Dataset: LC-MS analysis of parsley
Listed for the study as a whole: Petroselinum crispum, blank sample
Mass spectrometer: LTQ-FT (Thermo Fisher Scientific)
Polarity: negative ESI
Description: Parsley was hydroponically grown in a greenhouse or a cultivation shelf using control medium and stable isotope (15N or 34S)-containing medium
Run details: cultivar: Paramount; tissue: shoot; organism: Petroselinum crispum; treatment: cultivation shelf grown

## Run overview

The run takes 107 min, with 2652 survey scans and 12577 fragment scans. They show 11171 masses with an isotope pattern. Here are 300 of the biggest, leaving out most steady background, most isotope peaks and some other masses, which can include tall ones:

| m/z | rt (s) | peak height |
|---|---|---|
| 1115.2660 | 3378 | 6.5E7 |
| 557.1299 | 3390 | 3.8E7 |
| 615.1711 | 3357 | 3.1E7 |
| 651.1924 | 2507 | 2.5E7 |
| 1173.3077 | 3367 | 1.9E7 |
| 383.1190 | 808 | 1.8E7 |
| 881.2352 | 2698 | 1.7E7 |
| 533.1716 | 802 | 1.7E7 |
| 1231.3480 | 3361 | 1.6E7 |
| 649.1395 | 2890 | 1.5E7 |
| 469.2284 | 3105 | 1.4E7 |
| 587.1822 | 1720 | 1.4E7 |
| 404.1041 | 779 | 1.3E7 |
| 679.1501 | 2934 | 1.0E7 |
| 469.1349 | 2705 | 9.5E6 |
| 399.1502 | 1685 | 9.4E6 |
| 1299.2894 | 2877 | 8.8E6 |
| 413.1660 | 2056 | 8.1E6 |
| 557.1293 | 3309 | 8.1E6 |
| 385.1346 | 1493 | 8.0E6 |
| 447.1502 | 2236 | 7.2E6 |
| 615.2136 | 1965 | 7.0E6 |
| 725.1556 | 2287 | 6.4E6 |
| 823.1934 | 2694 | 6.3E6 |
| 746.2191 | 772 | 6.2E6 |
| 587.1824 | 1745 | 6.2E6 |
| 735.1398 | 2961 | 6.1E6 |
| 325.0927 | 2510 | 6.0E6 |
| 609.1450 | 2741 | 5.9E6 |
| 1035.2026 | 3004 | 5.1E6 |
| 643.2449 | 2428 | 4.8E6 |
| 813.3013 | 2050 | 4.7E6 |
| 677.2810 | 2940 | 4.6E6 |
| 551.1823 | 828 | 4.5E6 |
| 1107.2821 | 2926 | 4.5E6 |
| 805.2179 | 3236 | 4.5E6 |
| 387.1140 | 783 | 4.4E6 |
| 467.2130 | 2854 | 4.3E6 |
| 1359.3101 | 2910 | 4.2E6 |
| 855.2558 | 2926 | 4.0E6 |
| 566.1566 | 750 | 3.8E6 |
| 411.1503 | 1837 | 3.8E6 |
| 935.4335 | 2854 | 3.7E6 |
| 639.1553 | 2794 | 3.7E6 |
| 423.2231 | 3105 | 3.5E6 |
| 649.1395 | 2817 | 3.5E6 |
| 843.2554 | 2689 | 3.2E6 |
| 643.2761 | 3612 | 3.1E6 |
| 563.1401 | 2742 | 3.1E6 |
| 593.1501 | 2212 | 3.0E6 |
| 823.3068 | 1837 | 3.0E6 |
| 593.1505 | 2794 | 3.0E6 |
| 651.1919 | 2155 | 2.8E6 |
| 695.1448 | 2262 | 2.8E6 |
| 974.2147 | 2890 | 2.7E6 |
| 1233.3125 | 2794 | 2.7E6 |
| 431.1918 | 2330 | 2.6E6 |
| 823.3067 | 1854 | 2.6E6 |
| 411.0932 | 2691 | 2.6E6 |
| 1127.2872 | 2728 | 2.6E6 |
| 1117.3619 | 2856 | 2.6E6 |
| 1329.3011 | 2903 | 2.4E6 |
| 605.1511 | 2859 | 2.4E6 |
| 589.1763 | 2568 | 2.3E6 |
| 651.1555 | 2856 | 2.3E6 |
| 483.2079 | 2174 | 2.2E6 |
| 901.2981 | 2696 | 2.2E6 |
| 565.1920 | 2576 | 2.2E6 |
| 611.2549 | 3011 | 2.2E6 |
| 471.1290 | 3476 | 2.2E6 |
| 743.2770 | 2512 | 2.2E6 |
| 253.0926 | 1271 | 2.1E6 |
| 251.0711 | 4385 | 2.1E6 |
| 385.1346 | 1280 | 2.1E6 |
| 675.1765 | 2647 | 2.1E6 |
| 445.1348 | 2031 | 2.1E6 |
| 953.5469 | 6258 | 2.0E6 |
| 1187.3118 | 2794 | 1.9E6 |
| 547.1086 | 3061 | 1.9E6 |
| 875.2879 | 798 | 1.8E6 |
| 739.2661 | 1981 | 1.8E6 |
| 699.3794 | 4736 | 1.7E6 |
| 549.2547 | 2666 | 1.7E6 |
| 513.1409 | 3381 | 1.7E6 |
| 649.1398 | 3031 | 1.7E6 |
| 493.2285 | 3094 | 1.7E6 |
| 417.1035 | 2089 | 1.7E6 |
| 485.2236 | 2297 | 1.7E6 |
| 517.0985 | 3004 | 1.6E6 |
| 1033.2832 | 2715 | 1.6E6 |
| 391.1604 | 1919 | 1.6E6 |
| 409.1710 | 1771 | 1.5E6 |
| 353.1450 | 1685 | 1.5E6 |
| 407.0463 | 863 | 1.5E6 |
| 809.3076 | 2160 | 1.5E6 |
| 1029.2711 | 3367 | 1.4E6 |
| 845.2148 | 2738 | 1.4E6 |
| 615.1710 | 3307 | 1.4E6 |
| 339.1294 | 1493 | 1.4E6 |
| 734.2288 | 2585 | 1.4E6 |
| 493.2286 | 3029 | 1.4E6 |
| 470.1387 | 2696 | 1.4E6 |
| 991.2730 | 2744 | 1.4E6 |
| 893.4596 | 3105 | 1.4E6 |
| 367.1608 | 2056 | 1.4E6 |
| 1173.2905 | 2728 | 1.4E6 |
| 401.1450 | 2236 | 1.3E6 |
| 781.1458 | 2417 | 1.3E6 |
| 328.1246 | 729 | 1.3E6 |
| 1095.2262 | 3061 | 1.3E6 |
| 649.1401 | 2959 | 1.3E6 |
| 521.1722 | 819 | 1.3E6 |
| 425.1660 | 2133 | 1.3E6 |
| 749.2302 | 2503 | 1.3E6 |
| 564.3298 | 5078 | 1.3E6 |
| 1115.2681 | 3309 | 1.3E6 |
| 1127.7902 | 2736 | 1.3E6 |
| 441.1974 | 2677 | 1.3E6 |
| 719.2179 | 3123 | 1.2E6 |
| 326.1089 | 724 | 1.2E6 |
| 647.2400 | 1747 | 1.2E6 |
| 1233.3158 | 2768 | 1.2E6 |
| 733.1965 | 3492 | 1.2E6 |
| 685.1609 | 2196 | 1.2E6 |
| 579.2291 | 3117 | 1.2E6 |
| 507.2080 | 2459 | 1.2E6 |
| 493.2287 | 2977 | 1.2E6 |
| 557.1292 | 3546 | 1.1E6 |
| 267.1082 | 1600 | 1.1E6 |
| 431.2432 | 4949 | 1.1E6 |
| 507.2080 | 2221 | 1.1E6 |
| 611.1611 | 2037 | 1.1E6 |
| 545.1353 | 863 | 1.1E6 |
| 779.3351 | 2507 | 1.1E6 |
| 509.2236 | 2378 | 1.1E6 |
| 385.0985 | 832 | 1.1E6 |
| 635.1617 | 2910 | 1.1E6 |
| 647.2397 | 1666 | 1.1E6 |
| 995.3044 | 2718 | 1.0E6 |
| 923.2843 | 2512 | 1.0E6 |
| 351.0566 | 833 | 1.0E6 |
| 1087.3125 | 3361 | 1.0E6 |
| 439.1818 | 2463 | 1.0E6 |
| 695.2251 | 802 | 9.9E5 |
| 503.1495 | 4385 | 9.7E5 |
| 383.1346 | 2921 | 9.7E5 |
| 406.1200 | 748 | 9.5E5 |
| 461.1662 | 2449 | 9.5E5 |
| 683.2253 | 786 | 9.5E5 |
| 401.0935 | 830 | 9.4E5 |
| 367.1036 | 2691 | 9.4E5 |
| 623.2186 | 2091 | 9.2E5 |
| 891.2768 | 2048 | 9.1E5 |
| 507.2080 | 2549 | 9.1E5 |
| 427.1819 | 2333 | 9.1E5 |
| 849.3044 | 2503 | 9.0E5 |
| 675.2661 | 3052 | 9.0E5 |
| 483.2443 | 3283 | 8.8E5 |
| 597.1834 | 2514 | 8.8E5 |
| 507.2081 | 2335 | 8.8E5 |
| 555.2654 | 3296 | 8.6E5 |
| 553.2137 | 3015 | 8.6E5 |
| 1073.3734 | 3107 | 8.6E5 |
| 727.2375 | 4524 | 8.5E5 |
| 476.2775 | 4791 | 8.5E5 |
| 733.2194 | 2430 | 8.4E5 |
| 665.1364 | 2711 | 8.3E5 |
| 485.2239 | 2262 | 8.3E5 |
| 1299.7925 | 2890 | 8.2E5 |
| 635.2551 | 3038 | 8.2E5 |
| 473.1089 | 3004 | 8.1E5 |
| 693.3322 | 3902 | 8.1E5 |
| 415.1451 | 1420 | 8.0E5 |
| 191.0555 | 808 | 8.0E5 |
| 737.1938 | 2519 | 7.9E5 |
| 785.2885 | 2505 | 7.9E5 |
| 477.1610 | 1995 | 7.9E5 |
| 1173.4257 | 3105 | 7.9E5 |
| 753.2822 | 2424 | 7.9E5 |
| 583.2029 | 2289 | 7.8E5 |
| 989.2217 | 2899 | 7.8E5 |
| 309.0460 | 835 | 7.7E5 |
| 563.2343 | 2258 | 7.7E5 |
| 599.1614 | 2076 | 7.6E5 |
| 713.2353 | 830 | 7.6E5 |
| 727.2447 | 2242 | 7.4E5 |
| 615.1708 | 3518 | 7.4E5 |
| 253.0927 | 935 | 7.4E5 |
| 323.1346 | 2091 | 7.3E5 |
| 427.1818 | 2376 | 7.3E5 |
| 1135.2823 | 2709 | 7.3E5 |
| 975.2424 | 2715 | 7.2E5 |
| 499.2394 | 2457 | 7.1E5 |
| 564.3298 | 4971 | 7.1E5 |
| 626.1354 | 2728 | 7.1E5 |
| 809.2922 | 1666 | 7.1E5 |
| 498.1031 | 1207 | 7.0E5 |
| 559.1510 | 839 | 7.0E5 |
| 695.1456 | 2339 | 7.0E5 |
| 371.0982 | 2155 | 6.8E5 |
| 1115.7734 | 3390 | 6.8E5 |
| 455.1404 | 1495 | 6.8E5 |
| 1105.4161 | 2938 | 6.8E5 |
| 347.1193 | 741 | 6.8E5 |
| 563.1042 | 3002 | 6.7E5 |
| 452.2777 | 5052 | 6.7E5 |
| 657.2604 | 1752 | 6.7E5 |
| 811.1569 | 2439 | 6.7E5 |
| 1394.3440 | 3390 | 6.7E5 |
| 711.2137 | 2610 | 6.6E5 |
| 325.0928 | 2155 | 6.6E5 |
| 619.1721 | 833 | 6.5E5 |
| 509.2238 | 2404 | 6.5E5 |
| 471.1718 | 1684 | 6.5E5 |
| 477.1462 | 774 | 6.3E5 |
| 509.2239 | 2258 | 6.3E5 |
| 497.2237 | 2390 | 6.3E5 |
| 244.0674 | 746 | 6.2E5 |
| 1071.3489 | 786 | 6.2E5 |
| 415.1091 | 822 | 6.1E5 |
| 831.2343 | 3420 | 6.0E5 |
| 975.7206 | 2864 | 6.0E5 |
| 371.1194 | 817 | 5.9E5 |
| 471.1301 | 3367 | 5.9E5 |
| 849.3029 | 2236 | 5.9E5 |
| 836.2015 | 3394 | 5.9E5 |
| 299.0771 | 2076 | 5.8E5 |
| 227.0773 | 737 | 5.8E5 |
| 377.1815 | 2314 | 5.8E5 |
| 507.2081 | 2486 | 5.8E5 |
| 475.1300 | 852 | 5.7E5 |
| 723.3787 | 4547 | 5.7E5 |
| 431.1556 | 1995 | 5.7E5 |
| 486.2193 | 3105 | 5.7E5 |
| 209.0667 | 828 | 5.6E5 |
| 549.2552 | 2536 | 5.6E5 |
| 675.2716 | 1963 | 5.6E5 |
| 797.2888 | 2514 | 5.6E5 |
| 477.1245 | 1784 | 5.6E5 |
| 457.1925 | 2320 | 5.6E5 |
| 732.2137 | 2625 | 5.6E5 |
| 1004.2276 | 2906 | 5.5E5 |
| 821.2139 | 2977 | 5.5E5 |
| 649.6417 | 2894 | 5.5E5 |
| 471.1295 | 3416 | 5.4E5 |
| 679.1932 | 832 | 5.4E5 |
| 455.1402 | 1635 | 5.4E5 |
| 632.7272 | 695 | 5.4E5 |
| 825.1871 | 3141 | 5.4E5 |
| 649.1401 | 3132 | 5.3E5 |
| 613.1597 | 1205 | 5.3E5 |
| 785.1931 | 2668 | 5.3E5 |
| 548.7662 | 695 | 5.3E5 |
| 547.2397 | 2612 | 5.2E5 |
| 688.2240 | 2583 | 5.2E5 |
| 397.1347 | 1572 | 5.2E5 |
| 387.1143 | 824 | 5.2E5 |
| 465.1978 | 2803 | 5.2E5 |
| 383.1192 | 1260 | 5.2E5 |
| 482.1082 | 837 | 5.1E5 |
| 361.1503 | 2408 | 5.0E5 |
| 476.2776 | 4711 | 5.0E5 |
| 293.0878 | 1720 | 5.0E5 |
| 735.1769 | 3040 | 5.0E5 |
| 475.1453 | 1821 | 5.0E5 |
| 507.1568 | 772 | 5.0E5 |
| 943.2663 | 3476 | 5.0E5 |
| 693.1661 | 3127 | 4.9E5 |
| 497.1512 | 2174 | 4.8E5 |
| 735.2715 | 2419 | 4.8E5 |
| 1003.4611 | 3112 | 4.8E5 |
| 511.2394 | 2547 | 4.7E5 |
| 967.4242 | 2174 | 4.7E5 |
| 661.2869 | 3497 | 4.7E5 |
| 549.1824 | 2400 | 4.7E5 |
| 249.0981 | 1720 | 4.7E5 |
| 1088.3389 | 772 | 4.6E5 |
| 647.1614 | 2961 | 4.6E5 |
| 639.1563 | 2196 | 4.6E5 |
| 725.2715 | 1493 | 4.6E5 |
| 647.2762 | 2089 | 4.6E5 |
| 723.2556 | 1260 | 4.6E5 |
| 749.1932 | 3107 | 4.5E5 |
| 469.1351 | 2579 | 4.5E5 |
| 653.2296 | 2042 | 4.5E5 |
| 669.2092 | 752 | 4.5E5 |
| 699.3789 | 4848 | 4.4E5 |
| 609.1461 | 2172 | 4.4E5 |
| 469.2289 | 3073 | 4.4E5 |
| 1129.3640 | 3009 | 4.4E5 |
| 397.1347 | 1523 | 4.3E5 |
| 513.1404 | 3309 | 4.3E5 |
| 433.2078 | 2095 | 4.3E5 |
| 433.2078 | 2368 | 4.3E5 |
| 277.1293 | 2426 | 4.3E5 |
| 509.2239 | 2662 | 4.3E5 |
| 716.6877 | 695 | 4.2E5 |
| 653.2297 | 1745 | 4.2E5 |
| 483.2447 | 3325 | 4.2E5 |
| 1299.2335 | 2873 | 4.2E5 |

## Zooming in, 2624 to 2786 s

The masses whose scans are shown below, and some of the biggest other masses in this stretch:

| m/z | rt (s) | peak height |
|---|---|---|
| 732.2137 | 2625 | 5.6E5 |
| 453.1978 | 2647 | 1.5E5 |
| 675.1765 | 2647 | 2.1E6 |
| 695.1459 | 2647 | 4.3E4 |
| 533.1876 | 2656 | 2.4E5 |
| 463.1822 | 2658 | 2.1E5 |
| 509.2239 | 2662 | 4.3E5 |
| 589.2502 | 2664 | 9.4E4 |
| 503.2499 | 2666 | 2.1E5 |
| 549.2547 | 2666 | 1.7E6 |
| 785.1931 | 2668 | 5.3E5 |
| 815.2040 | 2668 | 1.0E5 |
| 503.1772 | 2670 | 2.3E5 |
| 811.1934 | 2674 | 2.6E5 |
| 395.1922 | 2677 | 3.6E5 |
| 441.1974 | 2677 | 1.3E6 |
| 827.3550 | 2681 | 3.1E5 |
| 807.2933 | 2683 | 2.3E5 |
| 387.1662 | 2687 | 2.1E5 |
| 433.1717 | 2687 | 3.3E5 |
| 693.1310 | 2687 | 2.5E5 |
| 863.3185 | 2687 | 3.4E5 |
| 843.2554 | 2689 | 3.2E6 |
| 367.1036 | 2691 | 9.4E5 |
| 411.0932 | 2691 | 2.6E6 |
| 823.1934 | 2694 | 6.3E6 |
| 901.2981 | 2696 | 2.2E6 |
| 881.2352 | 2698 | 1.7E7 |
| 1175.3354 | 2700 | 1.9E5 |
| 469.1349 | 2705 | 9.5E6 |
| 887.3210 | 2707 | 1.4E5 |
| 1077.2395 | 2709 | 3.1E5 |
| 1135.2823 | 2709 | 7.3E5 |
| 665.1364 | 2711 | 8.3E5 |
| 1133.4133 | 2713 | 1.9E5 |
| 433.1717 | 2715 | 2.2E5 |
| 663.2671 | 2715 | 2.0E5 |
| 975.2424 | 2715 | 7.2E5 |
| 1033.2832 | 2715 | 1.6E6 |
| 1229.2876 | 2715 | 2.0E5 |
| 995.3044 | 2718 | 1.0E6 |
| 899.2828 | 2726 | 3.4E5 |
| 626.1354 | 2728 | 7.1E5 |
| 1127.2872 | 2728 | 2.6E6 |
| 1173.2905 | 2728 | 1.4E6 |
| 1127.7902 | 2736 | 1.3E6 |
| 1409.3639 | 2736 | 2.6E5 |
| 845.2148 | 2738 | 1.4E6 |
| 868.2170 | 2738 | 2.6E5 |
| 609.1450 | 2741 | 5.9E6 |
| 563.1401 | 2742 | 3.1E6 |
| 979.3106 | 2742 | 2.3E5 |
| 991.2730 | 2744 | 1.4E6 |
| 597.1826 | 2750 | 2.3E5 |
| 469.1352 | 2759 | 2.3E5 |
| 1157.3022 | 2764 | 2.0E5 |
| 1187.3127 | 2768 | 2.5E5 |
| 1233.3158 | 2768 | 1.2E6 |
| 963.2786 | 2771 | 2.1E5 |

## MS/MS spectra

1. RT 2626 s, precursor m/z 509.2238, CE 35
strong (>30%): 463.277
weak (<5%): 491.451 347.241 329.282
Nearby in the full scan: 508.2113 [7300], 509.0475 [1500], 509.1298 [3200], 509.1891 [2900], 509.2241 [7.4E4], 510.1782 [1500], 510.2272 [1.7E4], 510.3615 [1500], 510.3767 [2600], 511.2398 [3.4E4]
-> Tentative composition C22H37O13-. A better scan would help confirm this. Some main peaks are unassigned, so the spectrum may be mixed.

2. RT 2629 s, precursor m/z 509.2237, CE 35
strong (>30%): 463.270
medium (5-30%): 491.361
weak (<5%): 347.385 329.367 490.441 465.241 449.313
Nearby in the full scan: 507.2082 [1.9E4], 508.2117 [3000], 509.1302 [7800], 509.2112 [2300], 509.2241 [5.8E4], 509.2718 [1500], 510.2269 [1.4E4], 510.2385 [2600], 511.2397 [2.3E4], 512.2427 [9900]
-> Tentative composition C22H37O13-. A better scan would help confirm this. Some main peaks are unassigned, so the spectrum may be mixed.

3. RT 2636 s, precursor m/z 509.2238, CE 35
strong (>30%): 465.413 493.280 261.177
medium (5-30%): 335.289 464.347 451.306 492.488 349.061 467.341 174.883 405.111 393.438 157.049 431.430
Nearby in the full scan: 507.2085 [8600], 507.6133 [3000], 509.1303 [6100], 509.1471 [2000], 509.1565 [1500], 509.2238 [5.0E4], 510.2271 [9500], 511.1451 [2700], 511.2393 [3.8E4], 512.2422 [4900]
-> Tentative composition C22H37O13-. A better scan would help confirm this. Some main peaks are unassigned, so the spectrum may be mixed.

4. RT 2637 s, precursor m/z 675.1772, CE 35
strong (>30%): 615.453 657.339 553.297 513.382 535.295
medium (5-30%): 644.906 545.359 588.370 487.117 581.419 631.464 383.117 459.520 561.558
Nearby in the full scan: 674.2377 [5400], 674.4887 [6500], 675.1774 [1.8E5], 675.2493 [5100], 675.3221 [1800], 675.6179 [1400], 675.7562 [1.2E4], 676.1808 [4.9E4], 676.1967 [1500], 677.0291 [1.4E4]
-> Tentative composition C28H35O19-. Some main peaks are unassigned, so the spectrum may be mixed.

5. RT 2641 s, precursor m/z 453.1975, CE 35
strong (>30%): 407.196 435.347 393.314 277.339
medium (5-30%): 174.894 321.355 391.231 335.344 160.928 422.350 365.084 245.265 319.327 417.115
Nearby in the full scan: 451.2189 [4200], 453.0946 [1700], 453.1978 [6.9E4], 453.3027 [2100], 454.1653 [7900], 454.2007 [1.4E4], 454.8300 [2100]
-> Tentative composition C19H33O12-. Some main peaks are unassigned, so the spectrum may be mixed.

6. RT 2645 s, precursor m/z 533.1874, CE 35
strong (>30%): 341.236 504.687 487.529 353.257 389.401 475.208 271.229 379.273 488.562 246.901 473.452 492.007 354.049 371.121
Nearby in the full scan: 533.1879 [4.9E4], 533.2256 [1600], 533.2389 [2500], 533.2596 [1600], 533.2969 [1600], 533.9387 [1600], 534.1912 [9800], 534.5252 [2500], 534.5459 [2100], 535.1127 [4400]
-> Tentative composition C23H33O14-. Some main peaks are unassigned, so the spectrum may be mixed.

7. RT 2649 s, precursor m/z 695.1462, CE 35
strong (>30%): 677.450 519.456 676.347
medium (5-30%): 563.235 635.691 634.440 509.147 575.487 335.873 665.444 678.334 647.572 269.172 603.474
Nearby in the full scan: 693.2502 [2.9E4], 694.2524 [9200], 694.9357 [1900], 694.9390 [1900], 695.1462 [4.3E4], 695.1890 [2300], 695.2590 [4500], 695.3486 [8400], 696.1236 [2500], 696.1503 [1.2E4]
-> Tentative composition C30H31O19-. Some main peaks are unassigned, so the spectrum may be mixed.

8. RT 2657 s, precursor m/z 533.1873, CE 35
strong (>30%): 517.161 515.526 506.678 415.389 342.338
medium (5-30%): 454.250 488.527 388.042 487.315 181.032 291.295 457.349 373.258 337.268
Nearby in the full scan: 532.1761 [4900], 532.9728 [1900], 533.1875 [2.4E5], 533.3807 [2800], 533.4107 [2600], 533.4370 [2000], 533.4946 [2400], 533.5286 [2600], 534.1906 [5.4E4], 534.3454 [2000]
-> Tentative composition C23H33O14-. Some main peaks are unassigned, so the spectrum may be mixed.

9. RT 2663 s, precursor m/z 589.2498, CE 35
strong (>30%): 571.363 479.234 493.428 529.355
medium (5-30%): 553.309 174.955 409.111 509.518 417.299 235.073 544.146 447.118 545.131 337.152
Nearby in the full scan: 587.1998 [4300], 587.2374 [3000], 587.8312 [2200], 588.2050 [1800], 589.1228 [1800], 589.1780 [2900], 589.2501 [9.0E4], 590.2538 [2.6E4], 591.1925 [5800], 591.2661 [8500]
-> Tentative composition C27H41O14-. Some main peaks are unassigned, so the spectrum may be mixed.

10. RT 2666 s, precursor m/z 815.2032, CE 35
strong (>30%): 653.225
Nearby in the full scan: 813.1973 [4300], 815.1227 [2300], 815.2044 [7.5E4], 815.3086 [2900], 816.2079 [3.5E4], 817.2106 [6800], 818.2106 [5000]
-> Tentative composition C38H39O20-.
Fragment ions:
- 653.225: C34H37O13-

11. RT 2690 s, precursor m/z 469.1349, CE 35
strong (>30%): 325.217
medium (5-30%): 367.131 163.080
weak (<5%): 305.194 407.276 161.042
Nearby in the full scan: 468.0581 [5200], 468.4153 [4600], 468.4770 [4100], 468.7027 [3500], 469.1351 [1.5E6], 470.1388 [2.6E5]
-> Unassigned.

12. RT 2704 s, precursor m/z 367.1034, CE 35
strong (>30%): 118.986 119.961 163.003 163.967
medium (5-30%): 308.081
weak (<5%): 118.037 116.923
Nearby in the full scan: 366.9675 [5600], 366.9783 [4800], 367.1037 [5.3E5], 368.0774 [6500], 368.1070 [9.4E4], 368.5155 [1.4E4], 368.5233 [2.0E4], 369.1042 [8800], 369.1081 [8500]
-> Tentative composition C17H19O9-. A better scan would help confirm this. Some main peaks are unassigned, so the spectrum may be mixed.

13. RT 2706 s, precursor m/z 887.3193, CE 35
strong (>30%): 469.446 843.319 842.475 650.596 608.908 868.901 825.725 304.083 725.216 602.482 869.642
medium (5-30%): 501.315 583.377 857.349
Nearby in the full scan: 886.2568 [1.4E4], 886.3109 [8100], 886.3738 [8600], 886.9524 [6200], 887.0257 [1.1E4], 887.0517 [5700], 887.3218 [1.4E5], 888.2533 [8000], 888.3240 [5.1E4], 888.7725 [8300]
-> Tentative composition C40H55O22-. Some main peaks are unassigned, so the spectrum may be mixed.

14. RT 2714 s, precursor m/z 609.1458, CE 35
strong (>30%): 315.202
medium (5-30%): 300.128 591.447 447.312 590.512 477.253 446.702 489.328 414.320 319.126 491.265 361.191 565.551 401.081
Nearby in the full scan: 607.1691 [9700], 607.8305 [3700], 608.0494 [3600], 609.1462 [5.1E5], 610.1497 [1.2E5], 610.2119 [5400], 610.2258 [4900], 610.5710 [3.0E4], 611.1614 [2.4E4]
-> Tentative composition C27H29O16-. A better scan would help confirm this. Some main peaks are unassigned, so the spectrum may be mixed.

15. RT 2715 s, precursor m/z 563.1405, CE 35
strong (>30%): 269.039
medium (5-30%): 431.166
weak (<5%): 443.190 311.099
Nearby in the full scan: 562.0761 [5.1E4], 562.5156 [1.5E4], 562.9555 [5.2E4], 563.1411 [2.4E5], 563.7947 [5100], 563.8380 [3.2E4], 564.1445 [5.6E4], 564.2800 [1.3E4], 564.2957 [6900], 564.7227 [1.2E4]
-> Tentative composition C26H27O14-. A better scan would help confirm this.
Ranked candidates for C25H26O12 [M+HCOO]-:
- 6'-Malonyl-3-Glu Medicarpin (NMR), COc1ccc2c(c1)OC1c3ccc(OC4OC(COC(=O)CC(=O)O)C(O)C(O)C4O)cc3OCC21 (0.20)
- not listed (0.80)

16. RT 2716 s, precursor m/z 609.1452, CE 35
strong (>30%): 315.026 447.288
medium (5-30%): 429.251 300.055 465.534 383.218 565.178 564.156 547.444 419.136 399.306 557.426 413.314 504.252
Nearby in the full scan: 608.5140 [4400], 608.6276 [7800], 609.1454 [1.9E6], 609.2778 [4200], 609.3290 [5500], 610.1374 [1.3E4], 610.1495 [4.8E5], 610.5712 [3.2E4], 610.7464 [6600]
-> Tentative composition C27H29O16-. A better scan would help confirm this. Some main peaks are unassigned, so the spectrum may be mixed.

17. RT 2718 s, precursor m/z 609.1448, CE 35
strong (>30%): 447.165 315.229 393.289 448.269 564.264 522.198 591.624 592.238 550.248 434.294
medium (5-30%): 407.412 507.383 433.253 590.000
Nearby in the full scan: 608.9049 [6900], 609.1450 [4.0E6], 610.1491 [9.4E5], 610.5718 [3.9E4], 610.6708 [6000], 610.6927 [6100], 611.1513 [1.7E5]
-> Tentative composition C27H29O16-. Some main peaks are unassigned, so the spectrum may be mixed.

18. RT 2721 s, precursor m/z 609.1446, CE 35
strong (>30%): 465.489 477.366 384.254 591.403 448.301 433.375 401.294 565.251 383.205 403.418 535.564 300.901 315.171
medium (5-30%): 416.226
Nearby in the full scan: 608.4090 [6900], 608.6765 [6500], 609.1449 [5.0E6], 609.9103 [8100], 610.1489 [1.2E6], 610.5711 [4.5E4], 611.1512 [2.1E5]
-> Tentative composition C27H29O16-. Some main peaks are unassigned, so the spectrum may be mixed.

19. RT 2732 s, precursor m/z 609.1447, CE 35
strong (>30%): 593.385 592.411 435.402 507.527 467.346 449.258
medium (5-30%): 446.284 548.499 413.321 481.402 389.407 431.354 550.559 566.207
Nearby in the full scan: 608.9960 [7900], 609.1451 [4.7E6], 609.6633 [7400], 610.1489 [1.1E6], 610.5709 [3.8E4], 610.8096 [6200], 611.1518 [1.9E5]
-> Tentative composition C27H29O16-. Some main peaks are unassigned, so the spectrum may be mixed.

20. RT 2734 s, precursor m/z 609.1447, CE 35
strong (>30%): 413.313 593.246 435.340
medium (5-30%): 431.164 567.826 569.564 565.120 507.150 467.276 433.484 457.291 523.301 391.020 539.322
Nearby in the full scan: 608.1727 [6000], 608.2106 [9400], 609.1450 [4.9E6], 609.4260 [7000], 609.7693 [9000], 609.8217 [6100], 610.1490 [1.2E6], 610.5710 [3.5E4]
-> Tentative composition C27H29O16-. Some main peaks are unassigned, so the spectrum may be mixed.

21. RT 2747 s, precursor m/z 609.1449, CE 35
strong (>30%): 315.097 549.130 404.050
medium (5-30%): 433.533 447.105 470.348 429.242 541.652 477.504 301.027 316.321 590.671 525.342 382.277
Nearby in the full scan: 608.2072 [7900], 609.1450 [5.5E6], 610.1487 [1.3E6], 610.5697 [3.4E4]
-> Tentative composition C27H29O16-. Another ion of the same compound would help confirm this. Some main peaks are unassigned, so the spectrum may be mixed.

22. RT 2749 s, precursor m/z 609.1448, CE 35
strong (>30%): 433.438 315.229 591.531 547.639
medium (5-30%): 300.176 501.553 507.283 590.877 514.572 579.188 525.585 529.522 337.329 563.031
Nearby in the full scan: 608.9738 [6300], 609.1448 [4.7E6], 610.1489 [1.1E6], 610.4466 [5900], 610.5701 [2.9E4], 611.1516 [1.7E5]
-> Composition C27H29O16-; not identified further. Another ion of the same compound would help confirm this. Some main peaks are unassigned, so the spectrum may be mixed.

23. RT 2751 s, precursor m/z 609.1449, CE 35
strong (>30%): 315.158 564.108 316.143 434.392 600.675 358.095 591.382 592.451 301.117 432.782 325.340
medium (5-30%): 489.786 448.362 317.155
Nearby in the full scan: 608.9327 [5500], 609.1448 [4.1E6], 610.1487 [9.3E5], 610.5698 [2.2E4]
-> Composition C27H29O16-; not identified further. Another ion of the same compound would help confirm this. Some main peaks are unassigned, so the spectrum may be mixed.

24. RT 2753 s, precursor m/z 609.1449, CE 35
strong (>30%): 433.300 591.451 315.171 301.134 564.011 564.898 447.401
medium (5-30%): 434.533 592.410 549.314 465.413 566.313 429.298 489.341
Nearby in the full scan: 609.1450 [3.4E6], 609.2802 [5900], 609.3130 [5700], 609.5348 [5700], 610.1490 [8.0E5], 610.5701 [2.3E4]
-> Tentative composition C27H29O16-. A better scan would help confirm this. Some main peaks are unassigned, so the spectrum may be mixed.

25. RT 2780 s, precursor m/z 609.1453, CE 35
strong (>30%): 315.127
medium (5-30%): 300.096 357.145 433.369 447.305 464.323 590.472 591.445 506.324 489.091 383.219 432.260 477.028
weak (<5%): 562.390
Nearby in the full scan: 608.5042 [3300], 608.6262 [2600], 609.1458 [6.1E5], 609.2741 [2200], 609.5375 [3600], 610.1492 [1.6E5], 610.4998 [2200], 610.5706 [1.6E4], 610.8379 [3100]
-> Tentative composition C27H29O16-. A better scan would help confirm this.

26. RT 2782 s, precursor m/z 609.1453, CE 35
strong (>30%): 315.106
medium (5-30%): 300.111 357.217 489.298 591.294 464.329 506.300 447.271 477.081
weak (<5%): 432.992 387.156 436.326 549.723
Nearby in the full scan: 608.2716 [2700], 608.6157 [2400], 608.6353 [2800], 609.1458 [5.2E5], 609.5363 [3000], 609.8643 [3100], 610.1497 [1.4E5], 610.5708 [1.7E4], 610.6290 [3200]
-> Tentative composition C27H29O16-. A better scan would help confirm this.

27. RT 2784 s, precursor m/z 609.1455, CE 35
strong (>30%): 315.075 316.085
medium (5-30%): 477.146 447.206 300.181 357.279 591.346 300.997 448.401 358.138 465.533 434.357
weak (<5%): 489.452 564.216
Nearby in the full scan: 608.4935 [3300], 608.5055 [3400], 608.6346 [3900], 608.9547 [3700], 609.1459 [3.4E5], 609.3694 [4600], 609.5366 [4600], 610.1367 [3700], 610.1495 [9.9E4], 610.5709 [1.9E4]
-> Composition C27H29O16-; not identified further. A better scan would help confirm this. Some main peaks are unassigned, so the spectrum may be mixed.

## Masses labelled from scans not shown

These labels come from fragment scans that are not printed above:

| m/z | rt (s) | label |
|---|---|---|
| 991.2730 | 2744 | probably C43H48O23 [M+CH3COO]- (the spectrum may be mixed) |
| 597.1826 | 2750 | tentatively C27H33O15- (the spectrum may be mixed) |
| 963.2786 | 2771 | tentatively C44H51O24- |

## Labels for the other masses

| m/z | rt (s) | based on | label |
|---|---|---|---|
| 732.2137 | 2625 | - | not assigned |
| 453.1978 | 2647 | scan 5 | tentatively C19H33O12- (the spectrum may be mixed) |
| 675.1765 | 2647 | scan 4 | tentatively C28H35O19- (the spectrum may be mixed) |
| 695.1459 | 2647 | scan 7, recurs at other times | tentatively C30H31O19- (the spectrum may be mixed) (perhaps background, or a peak's tail) |
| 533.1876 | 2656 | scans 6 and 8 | tentatively C23H33O14- (the spectrum may be mixed) |
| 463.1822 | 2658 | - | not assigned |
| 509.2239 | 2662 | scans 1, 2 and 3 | tentatively C22H37O13- (the spectrum may be mixed) |
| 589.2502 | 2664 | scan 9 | tentatively C27H41O14- (the spectrum may be mixed) |
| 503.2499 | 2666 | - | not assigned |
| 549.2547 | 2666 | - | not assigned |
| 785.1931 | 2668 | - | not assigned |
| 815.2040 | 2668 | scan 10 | tentatively C38H39O20- |
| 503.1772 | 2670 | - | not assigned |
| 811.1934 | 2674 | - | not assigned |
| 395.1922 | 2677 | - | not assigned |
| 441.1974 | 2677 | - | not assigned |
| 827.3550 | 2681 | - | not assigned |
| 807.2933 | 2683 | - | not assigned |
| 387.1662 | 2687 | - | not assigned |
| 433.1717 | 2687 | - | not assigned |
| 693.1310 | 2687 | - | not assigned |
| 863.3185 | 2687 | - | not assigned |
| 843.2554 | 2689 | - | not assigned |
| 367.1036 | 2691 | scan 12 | tentatively C17H19O9- (the spectrum may be mixed) |
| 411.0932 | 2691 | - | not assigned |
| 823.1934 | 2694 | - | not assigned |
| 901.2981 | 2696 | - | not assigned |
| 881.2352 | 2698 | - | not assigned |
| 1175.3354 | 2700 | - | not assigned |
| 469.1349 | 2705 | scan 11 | not assigned |
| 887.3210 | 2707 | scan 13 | tentatively C40H55O22- (the spectrum may be mixed) |
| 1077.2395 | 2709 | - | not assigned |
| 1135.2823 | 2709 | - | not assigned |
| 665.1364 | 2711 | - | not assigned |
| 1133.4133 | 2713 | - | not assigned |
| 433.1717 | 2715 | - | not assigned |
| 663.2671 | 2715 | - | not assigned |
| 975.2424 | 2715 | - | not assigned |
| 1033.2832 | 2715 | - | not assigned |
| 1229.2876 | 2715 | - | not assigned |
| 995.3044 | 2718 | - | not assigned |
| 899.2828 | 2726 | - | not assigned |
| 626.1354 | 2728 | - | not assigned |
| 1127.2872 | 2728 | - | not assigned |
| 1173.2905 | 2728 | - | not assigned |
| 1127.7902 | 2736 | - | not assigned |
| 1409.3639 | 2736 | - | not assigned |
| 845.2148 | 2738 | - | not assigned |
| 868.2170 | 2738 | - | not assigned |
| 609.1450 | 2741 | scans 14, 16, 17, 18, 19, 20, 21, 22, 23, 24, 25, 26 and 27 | tentatively C27H29O16- (the spectrum may be mixed) |
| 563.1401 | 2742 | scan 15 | tentatively C26H27O14- |
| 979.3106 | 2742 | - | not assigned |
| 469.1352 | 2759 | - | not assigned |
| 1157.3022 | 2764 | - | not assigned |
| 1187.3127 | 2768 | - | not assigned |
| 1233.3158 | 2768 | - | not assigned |